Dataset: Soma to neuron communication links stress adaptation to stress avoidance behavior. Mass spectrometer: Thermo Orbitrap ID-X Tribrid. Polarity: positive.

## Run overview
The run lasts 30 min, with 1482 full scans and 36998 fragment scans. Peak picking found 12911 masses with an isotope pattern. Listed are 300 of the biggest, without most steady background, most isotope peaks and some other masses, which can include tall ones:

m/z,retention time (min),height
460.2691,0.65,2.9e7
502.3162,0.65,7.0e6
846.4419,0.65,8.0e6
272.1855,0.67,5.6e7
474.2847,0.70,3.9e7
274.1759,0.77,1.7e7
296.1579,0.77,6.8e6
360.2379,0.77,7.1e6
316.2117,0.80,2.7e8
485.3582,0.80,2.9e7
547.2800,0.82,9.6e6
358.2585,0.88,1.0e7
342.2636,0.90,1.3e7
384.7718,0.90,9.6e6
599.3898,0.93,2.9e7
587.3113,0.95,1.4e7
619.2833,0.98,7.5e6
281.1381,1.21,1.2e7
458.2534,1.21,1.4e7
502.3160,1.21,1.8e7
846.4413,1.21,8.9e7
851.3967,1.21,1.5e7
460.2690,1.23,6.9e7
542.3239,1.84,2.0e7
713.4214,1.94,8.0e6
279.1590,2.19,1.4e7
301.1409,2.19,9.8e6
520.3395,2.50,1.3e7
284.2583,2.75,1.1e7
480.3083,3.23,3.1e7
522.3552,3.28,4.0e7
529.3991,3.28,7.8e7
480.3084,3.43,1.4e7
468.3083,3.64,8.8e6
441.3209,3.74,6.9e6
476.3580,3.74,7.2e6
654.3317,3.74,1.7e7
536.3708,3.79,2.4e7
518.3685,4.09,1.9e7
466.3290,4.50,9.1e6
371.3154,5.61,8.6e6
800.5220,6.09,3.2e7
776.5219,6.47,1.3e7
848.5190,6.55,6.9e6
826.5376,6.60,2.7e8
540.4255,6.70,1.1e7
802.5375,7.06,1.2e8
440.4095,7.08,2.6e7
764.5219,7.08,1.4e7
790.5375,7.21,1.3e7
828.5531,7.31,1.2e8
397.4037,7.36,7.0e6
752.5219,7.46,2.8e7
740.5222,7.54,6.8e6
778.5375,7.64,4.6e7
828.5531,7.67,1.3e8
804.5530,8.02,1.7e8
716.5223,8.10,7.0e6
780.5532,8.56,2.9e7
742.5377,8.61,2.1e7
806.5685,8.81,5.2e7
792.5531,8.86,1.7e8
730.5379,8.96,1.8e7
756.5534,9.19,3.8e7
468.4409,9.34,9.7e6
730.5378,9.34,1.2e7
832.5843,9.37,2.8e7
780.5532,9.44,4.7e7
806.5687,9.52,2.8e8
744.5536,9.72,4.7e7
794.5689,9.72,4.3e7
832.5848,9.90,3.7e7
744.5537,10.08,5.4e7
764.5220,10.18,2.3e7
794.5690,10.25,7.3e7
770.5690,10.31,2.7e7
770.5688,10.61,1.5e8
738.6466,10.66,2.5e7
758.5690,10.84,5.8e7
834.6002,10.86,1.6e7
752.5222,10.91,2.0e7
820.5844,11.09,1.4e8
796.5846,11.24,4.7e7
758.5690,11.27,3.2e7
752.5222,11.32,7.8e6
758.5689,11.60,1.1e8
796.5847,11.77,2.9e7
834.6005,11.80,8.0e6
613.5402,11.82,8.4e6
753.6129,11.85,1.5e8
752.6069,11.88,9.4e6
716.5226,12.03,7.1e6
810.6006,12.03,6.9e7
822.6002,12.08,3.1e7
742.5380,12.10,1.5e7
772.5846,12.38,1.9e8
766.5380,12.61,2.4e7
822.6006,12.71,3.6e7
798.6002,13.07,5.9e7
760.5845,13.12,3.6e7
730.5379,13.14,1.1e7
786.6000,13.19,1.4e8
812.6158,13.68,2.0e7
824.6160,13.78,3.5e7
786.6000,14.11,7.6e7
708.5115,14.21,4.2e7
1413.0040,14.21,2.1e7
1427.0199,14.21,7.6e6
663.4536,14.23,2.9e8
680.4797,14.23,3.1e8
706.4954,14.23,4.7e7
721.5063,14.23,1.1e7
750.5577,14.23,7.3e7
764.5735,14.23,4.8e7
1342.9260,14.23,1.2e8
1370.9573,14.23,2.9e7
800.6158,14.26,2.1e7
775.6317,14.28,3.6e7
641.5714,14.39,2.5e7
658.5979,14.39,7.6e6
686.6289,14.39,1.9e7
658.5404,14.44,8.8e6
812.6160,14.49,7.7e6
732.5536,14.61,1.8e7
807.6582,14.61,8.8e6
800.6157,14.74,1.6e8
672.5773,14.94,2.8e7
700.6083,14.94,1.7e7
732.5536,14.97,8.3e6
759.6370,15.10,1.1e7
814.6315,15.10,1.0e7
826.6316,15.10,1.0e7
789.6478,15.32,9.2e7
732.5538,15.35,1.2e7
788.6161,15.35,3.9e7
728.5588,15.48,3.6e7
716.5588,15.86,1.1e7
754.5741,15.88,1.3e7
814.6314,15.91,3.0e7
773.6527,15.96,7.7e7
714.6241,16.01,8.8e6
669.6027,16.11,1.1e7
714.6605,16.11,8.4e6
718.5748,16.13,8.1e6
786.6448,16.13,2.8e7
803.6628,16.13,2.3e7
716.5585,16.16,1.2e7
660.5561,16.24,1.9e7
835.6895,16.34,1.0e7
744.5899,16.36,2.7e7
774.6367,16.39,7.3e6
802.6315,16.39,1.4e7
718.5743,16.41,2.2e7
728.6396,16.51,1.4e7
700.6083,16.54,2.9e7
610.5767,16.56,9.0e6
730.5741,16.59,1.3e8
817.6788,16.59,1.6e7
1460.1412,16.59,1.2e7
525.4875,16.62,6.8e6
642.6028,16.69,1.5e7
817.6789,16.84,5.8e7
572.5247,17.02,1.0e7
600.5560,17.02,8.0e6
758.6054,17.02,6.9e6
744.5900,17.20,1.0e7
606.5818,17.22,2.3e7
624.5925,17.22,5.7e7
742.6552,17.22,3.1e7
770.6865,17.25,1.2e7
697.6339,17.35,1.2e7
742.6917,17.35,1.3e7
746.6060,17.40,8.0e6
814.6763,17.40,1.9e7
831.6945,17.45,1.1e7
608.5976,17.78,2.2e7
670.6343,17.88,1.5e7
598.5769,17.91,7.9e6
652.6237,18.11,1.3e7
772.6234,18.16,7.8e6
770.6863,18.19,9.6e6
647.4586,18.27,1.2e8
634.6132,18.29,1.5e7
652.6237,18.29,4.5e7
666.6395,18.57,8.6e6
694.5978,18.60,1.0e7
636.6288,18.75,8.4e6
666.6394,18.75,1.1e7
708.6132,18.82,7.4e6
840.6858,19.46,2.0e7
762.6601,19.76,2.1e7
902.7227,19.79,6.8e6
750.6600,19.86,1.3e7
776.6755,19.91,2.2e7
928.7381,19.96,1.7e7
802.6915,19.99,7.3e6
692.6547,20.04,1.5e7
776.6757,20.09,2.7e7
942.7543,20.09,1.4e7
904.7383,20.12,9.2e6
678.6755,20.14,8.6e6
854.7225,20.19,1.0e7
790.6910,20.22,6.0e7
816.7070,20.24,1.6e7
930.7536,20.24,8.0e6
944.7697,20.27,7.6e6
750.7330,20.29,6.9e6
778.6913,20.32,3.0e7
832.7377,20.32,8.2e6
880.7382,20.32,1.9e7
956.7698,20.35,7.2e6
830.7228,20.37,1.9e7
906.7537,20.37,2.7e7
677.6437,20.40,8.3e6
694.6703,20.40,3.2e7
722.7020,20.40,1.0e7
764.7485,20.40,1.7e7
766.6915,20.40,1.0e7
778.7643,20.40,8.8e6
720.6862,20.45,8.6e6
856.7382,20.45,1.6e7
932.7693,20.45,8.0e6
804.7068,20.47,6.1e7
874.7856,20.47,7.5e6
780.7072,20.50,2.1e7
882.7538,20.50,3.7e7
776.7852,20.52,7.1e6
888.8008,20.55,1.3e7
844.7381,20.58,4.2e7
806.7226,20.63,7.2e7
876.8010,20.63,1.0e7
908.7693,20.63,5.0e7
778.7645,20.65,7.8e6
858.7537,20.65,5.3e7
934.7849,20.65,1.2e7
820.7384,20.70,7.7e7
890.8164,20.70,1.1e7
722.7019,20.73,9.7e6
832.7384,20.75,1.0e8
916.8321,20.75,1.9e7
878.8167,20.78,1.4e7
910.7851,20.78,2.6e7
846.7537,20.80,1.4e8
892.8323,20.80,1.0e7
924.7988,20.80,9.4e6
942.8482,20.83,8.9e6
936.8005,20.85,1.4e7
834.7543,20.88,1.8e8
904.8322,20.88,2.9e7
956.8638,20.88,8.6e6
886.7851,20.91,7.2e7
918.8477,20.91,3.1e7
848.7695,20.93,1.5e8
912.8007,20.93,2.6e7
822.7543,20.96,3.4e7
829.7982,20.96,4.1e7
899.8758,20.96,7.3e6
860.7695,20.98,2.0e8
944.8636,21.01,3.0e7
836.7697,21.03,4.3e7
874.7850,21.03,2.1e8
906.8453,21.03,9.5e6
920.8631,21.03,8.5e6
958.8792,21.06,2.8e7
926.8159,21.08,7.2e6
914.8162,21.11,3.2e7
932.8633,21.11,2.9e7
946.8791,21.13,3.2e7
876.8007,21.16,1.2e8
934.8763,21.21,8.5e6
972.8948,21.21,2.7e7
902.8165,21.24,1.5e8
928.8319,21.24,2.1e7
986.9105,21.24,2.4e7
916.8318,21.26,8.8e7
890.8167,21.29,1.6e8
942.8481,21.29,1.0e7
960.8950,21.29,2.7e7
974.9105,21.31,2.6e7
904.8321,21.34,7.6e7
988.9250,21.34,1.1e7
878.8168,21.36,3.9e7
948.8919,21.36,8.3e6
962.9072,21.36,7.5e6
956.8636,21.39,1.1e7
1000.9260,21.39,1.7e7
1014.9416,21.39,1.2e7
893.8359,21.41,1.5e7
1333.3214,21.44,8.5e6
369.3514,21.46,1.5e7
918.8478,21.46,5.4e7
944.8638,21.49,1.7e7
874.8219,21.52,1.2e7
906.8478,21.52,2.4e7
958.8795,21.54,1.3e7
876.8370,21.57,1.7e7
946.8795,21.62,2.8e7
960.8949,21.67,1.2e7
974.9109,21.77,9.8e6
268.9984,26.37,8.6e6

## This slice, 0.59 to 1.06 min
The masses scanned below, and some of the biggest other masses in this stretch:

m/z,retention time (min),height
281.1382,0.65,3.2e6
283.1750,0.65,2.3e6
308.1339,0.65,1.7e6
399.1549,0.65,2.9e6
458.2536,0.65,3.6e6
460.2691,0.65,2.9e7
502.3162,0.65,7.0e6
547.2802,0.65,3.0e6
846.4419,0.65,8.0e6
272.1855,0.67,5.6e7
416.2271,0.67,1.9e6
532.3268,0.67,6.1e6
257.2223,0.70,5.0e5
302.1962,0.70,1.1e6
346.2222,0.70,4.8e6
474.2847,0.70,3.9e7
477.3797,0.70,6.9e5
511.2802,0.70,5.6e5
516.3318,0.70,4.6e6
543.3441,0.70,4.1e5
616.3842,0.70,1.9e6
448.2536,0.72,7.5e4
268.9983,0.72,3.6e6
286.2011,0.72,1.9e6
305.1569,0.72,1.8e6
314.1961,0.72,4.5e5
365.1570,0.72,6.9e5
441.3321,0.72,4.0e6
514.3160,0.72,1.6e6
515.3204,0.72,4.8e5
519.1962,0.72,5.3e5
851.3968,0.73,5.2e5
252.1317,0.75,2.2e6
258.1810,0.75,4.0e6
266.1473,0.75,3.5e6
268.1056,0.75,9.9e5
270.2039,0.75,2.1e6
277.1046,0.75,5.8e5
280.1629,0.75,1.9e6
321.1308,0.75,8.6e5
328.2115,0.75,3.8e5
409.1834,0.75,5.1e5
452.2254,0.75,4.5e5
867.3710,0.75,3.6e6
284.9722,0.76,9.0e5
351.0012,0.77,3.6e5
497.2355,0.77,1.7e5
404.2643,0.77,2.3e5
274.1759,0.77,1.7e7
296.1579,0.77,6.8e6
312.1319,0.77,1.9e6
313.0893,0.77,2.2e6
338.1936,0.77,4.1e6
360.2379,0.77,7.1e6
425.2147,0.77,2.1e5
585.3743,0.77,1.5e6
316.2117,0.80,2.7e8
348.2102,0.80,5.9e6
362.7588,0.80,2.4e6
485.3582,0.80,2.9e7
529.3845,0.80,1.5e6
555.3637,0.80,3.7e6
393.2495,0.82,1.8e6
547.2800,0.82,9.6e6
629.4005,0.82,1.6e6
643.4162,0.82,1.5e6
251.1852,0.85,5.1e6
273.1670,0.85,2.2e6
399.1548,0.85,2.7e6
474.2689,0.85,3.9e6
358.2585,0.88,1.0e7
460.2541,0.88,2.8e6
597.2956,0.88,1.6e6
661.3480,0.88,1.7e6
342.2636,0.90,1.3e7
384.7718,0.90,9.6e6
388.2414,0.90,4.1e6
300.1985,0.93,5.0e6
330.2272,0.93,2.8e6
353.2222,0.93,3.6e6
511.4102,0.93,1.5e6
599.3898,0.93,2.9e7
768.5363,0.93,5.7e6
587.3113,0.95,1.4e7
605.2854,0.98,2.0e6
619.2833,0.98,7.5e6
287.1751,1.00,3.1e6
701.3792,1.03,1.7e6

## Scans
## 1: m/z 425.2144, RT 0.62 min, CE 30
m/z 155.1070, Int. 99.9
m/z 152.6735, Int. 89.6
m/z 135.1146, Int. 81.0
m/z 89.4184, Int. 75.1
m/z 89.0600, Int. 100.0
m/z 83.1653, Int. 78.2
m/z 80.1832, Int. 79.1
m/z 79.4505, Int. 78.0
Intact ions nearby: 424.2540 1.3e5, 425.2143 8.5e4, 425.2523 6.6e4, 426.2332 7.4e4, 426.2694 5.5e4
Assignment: Best ion formula, uncertain: C20H34NaO8+. This ion alone may not settle the call. Some main peaks are unassigned, so the spectrum may be mixed. The spectrum may be mixed.

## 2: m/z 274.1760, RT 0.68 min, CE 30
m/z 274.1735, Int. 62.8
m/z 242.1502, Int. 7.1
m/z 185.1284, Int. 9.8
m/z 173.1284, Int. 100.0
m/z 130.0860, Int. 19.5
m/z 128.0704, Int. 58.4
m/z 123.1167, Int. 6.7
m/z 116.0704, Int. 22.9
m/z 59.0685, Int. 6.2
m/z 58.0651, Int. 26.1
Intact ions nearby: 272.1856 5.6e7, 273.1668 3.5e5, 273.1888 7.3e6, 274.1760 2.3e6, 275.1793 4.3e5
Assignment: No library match. Candidate ion formulas, none certain: C12H24N3O4+, score 0.66. The first would be C12H23N3O4 as [M+H]+. If C12H24N3O4+: peaks explained: 242.1502 C11H20N3O3+, 185.1284 C9H17N2O2+, 173.1284 C8H17N2O2+, 130.0860 C6H12NO2+, 128.0704 C6H10NO2+, 123.1167 C9H15+, 116.0704 C5H10NO2+, 58.0651 C3H8N+.

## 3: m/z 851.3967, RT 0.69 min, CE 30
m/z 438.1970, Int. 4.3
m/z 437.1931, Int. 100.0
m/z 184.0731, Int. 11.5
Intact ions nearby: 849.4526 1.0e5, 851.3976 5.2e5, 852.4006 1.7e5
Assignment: Best ion formula, uncertain: C48H60NaO12+. Confidence 0.73.
Fragment ions: 437.1931 = C24H30NaO6+

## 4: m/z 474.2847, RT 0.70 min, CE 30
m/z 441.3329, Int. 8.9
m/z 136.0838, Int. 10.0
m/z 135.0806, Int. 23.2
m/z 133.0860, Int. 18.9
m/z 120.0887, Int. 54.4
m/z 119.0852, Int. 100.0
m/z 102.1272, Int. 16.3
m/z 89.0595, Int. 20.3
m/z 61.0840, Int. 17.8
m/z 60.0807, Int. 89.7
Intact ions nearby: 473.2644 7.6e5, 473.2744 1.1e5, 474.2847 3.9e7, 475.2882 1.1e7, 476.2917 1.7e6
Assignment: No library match. Formula: undetermined. By mass alone: 135.0806 C9H11O+, 133.0860 C6H13O3+, 119.0852 C9H11+, 102.1272 C6H16N+, 89.0595 C4H9O2+, 60.0807 C3H10N+. Commonly read as 133.0860 (polyethylene glycol unit), 89.0595 (polyethylene glycol unit), though other structures fit.

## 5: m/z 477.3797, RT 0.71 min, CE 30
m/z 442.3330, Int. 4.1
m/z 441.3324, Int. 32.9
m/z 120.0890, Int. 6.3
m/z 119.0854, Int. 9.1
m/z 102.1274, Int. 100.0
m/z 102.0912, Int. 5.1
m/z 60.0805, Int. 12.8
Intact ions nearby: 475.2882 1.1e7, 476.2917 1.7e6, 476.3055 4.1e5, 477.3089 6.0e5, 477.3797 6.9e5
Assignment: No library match. Formula: undetermined. By mass alone: 119.0854 C9H11+, 102.1274 C6H16N+, 102.0912 C5H12NO+, 60.0805 C3H10N+. The spectrum may be mixed.

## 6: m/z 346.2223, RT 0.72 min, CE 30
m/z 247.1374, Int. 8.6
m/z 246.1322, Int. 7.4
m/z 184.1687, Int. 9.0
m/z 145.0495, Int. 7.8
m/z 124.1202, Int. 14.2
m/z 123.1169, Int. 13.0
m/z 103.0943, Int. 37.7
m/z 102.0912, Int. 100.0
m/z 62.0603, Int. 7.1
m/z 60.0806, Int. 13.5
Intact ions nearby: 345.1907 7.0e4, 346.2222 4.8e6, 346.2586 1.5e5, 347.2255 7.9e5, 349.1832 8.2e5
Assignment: Best ion formula, uncertain: C17H32NO6+. Confidence 0.60.
Fragment ions: 246.1322 = C11H20NO5+; 184.1687 = C11H22NO+; 145.0495 = C6H9O4+; 123.1169 = C9H15+; 102.0912 = C5H12NO+; 62.0603 = C2H8NO+; 60.0806 = C3H10N+

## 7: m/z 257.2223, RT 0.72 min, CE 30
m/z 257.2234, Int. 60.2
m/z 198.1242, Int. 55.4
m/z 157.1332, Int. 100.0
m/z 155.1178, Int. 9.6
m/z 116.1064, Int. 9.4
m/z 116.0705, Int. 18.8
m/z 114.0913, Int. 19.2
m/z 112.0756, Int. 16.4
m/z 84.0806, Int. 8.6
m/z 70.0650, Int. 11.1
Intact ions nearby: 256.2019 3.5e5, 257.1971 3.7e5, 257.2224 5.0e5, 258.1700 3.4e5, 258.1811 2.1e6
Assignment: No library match. Formula: undetermined. By mass alone: 157.1332 C8H17N2O+, 155.1178 C8H15N2O+, 116.1064 C6H14NO+, 116.0705 C5H10NO2+, 114.0913 C6H12NO+, 112.0756 C6H10NO+, 84.0806 C5H10N+, 70.0650 C4H8N+.

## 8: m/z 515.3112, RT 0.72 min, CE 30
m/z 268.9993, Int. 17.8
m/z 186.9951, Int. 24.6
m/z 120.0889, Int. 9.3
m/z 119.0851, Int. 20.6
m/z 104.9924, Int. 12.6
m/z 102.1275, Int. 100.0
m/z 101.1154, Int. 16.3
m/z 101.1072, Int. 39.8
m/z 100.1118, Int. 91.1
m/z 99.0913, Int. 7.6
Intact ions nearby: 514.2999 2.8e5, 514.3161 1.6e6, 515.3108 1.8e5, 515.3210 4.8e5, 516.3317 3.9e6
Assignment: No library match. Formula: undetermined. By mass alone: 119.0851 C9H11+, 102.1275 C6H16N+, 101.1072 C5H13N2+, 100.1118 C6H14N+, 99.0913 C5H11N2+. The spectrum may be mixed.

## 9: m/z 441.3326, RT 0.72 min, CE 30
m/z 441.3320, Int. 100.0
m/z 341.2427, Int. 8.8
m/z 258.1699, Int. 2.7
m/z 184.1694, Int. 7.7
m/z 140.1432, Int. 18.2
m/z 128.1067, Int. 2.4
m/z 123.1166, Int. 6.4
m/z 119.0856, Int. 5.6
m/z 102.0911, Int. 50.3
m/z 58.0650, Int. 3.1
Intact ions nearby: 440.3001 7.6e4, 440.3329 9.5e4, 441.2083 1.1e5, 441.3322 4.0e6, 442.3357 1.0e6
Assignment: Ion C24H45N2O5+, likely [M+H]+ of C24H44N2O5; structure open. Confidence 0.99.
Fragment ions: 441.3320 = C24H45N2O5+ precursor; 341.2427 = C18H33N2O4+; 258.1699 = C13H24NO4+; 184.1694 = C11H22NO+; 140.1432 = C9H18N+; 128.1067 = C7H14NO+; 123.1166 = C9H15+; 119.0856 = C9H11+; 102.0911 = C5H12NO+; 58.0650 = C3H8N+
Candidates for C24H44N2O5 [M+H]+, with the chance of each: CC1(C)CC(OC(=O)CCC(=O)OC2CC(C)(C)N(CCO)C(C)(C)C2)CC(C)(C)N1 (in silico): 12%; none of these: 88%

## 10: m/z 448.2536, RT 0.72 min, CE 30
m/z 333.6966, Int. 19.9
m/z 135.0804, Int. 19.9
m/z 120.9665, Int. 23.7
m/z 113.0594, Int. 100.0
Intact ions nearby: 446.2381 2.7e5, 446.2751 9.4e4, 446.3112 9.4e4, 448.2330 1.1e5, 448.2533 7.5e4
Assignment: Best ion formula, uncertain: C21H38NO9+. This ion alone may not settle the call. Confidence 0.83. The spectrum may be mixed.
Fragment ions: 135.0804 = C9H11O+; 113.0594 = C6H9O2+

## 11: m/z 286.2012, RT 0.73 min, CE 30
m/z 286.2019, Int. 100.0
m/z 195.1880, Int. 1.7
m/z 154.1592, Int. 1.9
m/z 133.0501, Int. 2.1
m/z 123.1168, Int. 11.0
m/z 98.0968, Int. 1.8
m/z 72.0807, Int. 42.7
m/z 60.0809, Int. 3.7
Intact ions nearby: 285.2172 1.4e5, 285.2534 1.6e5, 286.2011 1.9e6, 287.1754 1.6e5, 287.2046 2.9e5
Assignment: Ion formula C15H28NO4+; adduct and structure open. Confidence 1.00.
Fragment ions: 286.2019 = C15H28NO4+ precursor; 154.1592 = C10H20N+; 133.0501 = C5H9O4+; 123.1168 = C9H15+; 98.0968 = C6H12N+; 72.0807 = C4H10N+; 60.0809 = C3H10N+

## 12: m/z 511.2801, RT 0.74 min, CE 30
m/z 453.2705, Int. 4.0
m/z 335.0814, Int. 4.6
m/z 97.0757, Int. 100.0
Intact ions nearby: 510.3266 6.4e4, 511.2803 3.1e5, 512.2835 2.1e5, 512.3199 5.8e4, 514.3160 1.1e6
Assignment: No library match. Formula: undetermined. By mass alone: 97.0757 C5H9N2+.

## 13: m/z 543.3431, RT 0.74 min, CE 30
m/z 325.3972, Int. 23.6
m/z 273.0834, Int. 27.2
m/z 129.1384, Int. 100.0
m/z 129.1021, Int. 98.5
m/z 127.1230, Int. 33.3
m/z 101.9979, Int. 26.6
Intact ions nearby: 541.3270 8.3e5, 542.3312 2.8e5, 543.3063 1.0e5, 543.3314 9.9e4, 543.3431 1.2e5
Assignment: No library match. Formula: undetermined. By mass alone: 129.1384 C7H17N2+, 129.1021 C6H13N2O+, 127.1230 C7H15N2+. The spectrum may be mixed.

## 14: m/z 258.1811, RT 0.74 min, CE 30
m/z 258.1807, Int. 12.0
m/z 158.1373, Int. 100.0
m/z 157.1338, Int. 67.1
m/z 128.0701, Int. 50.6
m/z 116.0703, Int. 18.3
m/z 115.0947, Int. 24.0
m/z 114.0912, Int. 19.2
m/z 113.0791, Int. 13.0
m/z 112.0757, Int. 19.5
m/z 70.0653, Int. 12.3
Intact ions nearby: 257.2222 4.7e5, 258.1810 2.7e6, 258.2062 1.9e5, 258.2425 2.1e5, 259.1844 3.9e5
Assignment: Best ion formula, uncertain: C12H24N3O3+. A better scan would help confirm this.

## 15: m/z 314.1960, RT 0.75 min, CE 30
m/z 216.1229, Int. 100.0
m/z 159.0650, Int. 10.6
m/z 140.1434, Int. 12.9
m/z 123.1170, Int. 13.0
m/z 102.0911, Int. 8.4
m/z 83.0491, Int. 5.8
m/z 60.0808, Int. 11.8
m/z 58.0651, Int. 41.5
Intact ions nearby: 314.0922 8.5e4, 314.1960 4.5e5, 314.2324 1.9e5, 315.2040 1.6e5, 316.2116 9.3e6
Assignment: Best ion formula, uncertain: C16H28NO5+. Confidence 0.90.
Fragment ions: 216.1229 = C10H18NO4+ (loss of C6H10O); 159.0650 = C7H11O4+; 140.1434 = C9H18N+; 123.1170 = C9H15+; 102.0911 = C5H12NO+; 83.0491 = C5H7O+; 60.0808 = C3H10N+; 58.0651 = C3H8N+

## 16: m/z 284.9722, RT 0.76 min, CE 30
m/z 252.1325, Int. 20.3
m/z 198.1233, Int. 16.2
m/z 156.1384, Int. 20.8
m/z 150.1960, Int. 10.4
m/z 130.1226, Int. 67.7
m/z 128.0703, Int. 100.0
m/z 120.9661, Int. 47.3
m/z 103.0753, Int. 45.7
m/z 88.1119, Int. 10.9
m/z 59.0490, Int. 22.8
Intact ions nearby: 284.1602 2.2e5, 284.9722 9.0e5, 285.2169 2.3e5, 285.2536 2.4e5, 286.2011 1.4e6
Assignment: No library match. Formula: undetermined. By mass alone: 59.0490 C3H7O+. The spectrum may be mixed.

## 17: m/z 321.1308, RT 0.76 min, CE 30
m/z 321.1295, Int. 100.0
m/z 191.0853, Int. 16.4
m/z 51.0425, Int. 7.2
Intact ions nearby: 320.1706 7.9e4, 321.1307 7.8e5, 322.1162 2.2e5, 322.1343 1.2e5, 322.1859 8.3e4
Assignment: Ion formula C12H26KO7+; adduct and structure open. This ion alone may not settle the call.

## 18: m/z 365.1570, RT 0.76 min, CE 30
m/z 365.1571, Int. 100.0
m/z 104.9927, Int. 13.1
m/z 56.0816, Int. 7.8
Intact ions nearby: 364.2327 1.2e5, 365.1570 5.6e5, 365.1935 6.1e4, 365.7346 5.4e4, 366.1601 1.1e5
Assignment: Best ion formula, uncertain: C14H30KO8+. This ion alone may not settle the call.

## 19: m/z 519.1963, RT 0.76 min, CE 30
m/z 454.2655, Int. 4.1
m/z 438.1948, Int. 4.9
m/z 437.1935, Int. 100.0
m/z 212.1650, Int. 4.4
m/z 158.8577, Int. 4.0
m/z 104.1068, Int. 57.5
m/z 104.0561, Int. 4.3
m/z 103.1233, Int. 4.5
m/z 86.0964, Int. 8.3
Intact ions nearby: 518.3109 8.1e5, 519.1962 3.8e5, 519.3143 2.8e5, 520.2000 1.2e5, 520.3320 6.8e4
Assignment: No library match. Formula: undetermined. By mass alone: 104.1068 C5H14NO+, 86.0964 C5H12N+. Commonly read as 104.1068 (choline), though other structures fit.

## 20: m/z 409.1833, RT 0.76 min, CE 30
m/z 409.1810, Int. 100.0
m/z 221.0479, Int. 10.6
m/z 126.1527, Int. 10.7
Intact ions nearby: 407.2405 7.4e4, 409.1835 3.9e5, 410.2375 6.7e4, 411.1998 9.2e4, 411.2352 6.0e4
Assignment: Best ion formula, uncertain: C16H34KO9+. This ion alone may not settle the call.

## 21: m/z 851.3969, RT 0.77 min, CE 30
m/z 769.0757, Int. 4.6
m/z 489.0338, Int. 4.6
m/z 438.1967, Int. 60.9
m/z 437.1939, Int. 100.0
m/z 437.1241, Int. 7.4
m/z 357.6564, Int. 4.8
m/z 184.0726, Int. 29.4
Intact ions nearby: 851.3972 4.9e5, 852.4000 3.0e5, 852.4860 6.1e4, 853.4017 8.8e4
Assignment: Best ion formula, uncertain: C48H60NaO12+. Confidence 0.73.
Fragment ions: 438.1967 = C33H26O+•

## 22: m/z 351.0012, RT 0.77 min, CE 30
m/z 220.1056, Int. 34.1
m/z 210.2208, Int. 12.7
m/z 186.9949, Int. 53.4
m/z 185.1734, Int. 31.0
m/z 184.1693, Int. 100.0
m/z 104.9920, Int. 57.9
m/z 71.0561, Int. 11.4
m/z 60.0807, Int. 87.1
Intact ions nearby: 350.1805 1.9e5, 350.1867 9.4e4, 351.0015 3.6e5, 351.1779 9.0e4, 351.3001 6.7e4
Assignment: Probably not a sample metabolite as such: salt cluster ion, C8H12O8Na5+. A better scan would help confirm this. Confidence 0.95.

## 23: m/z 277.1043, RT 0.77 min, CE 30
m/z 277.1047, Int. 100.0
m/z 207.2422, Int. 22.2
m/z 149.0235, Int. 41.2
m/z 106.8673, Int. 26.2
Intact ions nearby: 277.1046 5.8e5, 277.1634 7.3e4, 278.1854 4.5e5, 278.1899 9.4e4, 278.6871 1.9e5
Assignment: Best ion formula, uncertain: C13H18NaO5+. This ion alone may not settle the call.

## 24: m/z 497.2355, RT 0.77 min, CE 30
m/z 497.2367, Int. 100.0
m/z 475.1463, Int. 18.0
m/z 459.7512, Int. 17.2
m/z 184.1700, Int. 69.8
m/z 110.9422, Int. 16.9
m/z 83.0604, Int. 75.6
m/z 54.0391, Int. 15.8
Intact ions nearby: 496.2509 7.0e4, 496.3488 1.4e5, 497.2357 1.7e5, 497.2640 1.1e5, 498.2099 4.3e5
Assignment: Best ion formula, uncertain: C20H42KO11+. This ion alone may not settle the call. Some main peaks are unassigned, so the spectrum may be mixed.

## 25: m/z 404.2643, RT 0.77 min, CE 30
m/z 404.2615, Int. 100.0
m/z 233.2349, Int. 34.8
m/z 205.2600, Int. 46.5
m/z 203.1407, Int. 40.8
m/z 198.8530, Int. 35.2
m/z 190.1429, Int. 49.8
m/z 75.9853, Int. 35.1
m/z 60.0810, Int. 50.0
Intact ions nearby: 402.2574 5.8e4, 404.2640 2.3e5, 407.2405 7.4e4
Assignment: Best ion formula, uncertain: C20H38NO7+. A better scan would help confirm this.

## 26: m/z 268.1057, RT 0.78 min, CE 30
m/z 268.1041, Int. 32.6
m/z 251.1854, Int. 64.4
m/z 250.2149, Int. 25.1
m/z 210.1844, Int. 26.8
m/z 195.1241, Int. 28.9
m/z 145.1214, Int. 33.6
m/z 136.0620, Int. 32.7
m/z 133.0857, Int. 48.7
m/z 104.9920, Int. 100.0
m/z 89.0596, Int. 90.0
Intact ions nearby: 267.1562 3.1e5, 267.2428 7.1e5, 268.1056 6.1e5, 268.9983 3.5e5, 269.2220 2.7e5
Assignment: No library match. Formula: undetermined. By mass alone: 133.0857 C6H13O3+, 89.0596 C4H9O2+. Commonly read as 133.0857 (polyethylene glycol unit), 89.0596 (polyethylene glycol unit), though other structures fit.

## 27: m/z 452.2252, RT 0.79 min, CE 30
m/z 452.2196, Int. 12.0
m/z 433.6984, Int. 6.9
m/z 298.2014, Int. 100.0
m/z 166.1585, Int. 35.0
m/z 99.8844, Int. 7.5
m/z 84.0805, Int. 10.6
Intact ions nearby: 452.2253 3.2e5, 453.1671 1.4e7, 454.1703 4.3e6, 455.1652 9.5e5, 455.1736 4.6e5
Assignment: Ion C21H35NNaO8+, likely [M+Na]+ of C21H35NO8; structure open. A better scan would help confirm this. Confidence 0.73.
Fragment ions: 452.2196 = C21H35NNaO8+ precursor; 298.2014 = C16H28NO4+; 166.1585 = C11H20N+; 84.0805 = C5H10N+
Candidates for C21H35NO8 [M+Na]+, with the chance of each: COC(=O)CCC(=O)OCCN1C(C)(C)CC(OC(=O)CCC(=O)OC)CC1(C)C: 37%; none of these: 63%

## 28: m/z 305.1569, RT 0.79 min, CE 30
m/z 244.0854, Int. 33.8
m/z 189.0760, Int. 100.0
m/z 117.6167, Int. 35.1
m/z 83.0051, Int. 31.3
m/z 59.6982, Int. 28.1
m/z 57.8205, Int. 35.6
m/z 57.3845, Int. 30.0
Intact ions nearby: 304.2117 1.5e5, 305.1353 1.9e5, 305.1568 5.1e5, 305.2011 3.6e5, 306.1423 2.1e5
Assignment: Best ion formula, uncertain: C12H26NaO7+. This ion alone may not settle the call. Some main peaks are unassigned, so the spectrum may be mixed. The spectrum may be mixed.

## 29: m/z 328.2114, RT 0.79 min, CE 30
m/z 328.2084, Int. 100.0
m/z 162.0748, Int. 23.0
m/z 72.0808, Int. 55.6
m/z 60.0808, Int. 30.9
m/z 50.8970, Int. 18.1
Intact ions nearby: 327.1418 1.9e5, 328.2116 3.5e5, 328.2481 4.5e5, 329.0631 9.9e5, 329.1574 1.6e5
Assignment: Best ion formula, uncertain: C17H30NO5+. A better scan would help confirm this. Confidence 0.87. The spectrum may be mixed.
Fragment ions: 328.2084 = C17H30NO5+ precursor; 72.0808 = C4H10N+; 60.0808 = C3H10N+

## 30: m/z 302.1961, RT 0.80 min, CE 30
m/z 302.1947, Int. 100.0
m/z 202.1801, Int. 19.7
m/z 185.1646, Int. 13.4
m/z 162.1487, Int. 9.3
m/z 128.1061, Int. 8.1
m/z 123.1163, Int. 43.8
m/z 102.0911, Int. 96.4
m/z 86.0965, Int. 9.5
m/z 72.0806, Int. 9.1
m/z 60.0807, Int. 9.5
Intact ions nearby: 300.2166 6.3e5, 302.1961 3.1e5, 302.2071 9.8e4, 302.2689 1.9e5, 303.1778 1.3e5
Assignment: Ion C15H28NO5+, likely [M+H]+ of C15H27NO5; structure open. Confidence 0.89.
Fragment ions: 302.1947 = C15H28NO5+ precursor; 202.1801 = C11H24NO2+; 162.1487 = C8H20NO2+; 128.1061 = C7H14NO+; 123.1163 = C9H15+; 102.0911 = C5H12NO+; 86.0965 = C5H12N+; 72.0806 = C4H10N+; 60.0807 = C3H10N+
Candidates for C15H27NO5 [M+H]+, with the chance of each: CC1(C)CC(OC(=O)CCC(=O)O)CC(C)(C)N1CCO: 49%; CCON1C(C)(C)CC(OC(=O)CCC(=O)O)CC1(C)C: 10%; CC(O)N1C(C)(C)CC(OC(=O)CCC(=O)O)CC1(C)C: 5%; none of these: 36%

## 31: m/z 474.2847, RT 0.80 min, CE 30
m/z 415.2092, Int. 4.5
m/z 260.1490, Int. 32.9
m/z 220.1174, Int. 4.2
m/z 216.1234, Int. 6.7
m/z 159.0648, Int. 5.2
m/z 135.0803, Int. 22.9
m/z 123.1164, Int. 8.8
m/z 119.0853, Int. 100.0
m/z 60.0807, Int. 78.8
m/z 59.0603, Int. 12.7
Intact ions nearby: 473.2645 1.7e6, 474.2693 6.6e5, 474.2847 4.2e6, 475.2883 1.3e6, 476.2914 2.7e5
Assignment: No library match. Formula: undetermined. By mass alone: 159.0648 C7H11O4+, 135.0803 C9H11O+, 123.1164 C9H15+, 119.0853 C9H11+, 60.0807 C3H10N+, 59.0603 C2H7N2+.

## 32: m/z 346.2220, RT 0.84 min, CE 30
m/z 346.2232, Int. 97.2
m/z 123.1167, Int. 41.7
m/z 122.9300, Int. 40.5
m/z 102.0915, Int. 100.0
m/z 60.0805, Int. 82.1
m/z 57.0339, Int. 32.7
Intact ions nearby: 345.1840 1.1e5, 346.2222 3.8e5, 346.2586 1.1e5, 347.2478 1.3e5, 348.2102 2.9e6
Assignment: Best ion formula, uncertain: C17H32NO6+. A better scan would help confirm this. Confidence 0.75.
Fragment ions: 346.2232 = C17H32NO6+ precursor; 123.1167 = C9H15+; 102.0915 = C5H12NO+; 60.0805 = C3H10N+; 57.0339 = C3H5O+

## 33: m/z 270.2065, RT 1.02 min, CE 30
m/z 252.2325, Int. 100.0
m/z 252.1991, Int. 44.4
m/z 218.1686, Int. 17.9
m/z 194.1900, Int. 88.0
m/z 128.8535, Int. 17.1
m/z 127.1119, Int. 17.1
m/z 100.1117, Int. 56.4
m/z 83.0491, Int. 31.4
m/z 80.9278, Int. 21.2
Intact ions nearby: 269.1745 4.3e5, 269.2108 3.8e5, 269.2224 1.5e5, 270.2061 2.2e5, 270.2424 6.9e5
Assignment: Ion formula C15H28NO3+; adduct and structure open. This ion alone may not settle the call. The spectrum may be mixed.

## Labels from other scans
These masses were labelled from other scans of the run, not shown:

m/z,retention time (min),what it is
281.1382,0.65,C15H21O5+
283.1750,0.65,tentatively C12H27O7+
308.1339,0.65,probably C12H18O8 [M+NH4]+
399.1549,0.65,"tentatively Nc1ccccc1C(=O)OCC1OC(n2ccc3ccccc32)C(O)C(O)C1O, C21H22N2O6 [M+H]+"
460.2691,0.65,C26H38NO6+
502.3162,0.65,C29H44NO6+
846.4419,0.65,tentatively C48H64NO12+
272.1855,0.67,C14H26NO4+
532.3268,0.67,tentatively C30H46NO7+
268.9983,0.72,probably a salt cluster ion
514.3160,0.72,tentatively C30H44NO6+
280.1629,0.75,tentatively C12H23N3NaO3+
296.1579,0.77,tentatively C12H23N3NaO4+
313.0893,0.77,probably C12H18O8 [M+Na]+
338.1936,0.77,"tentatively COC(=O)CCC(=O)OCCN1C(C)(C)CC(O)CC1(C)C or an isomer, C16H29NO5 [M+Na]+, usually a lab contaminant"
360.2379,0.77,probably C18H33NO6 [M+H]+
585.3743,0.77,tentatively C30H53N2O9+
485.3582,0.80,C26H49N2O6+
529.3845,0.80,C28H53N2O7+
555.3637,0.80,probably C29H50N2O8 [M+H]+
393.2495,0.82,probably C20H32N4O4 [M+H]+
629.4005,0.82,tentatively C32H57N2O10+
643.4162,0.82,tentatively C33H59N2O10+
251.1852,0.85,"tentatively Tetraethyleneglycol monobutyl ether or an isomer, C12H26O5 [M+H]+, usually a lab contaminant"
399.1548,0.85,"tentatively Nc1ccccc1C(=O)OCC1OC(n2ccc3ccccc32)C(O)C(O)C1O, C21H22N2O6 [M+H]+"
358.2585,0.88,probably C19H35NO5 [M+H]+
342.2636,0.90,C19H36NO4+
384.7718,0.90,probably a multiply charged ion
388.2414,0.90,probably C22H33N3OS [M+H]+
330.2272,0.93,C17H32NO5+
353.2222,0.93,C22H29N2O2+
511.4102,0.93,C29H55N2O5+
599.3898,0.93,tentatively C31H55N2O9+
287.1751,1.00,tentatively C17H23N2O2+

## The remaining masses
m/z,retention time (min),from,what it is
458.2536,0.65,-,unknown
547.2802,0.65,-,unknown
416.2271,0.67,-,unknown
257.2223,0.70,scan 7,unknown
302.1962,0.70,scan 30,probably C15H27NO5 [M+H]+
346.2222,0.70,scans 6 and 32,tentatively C17H32NO6+
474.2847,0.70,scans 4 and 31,unknown
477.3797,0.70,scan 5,unknown
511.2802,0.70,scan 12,unknown
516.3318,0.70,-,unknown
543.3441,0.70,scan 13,unknown
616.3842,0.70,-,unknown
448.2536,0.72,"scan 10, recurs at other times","tentatively C21H38NO9+ (the spectrum may be mixed) (perhaps background, or a peak's tail)"
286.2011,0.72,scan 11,C15H28NO4+
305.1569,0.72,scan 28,tentatively C12H26NaO7+ (the spectrum may be mixed)
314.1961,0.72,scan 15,tentatively C16H28NO5+
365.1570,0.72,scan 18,tentatively C14H30KO8+
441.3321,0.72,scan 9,probably C24H44N2O5 [M+H]+
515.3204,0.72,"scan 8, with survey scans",probably an isotope peak of 514.3160
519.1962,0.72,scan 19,unknown
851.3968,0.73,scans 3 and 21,tentatively C48H60NaO12+
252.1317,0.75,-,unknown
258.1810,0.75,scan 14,tentatively C12H24N3O3+
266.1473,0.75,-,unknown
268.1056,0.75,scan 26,unknown
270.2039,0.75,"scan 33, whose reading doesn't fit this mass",unknown
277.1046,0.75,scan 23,tentatively C13H18NaO5+
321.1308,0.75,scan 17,probably C12H26KO7+
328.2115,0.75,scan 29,tentatively C17H30NO5+ (the spectrum may be mixed)
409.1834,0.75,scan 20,tentatively C16H34KO9+
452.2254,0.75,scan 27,probably C21H35NO8 [M+Na]+
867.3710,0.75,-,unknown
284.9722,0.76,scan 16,unknown
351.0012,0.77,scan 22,probably a salt cluster ion
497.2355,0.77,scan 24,tentatively C20H42KO11+ (the spectrum may be mixed)
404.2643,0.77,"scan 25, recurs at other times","tentatively C20H38NO7+ (perhaps background, or a peak's tail)"
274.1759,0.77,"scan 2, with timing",probably [M+H]+ of the molecule that gives 296.1579 (tentatively C12H23N3O4)
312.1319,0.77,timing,probably [M+K]+ of the molecule that gives 296.1579 (tentatively C12H23N3O4)
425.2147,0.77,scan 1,tentatively C20H34NaO8+ (the spectrum may be mixed)
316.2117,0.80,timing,"probably [M+H]+ of the molecule that gives 338.1936 (tentatively COC(=O)CCC(=O)OCCN1C(C)(C)CC(O)CC1(C)C or an isomer), usually a lab contaminant"
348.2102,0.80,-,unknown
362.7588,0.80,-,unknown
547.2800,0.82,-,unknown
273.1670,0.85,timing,"probably [M+Na]+ of the molecule that gives 251.1852 (tentatively Tetraethyleneglycol monobutyl ether or an isomer), usually a lab contaminant"
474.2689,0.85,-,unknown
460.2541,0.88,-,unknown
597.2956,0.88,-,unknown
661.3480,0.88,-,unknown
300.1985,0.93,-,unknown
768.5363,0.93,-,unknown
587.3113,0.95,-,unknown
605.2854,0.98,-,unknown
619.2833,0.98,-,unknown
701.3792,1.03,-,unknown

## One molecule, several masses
- At 0.77 min, 2 masses probably come from one molecule, tentatively COC(=O)CCC(=O)OCCN1C(C)(C)CC(O)CC1(C)C or an isomer (C16H29NO5), usually a lab contaminant: 338.1936 [M+Na]+ and 316.2117 [M+H]+.
- At 0.77 min, 3 masses probably come from one molecule, C12H23N3O4: 296.1579 [M+Na]+, 274.1759 [M+H]+ and 312.1319 [M+K]+.
- At 0.85 min, 2 masses probably come from one molecule, tentatively Tetraethyleneglycol monobutyl ether or an isomer (C12H26O5), usually a lab contaminant: 251.1852 [M+H]+ and 273.1670 [M+Na]+.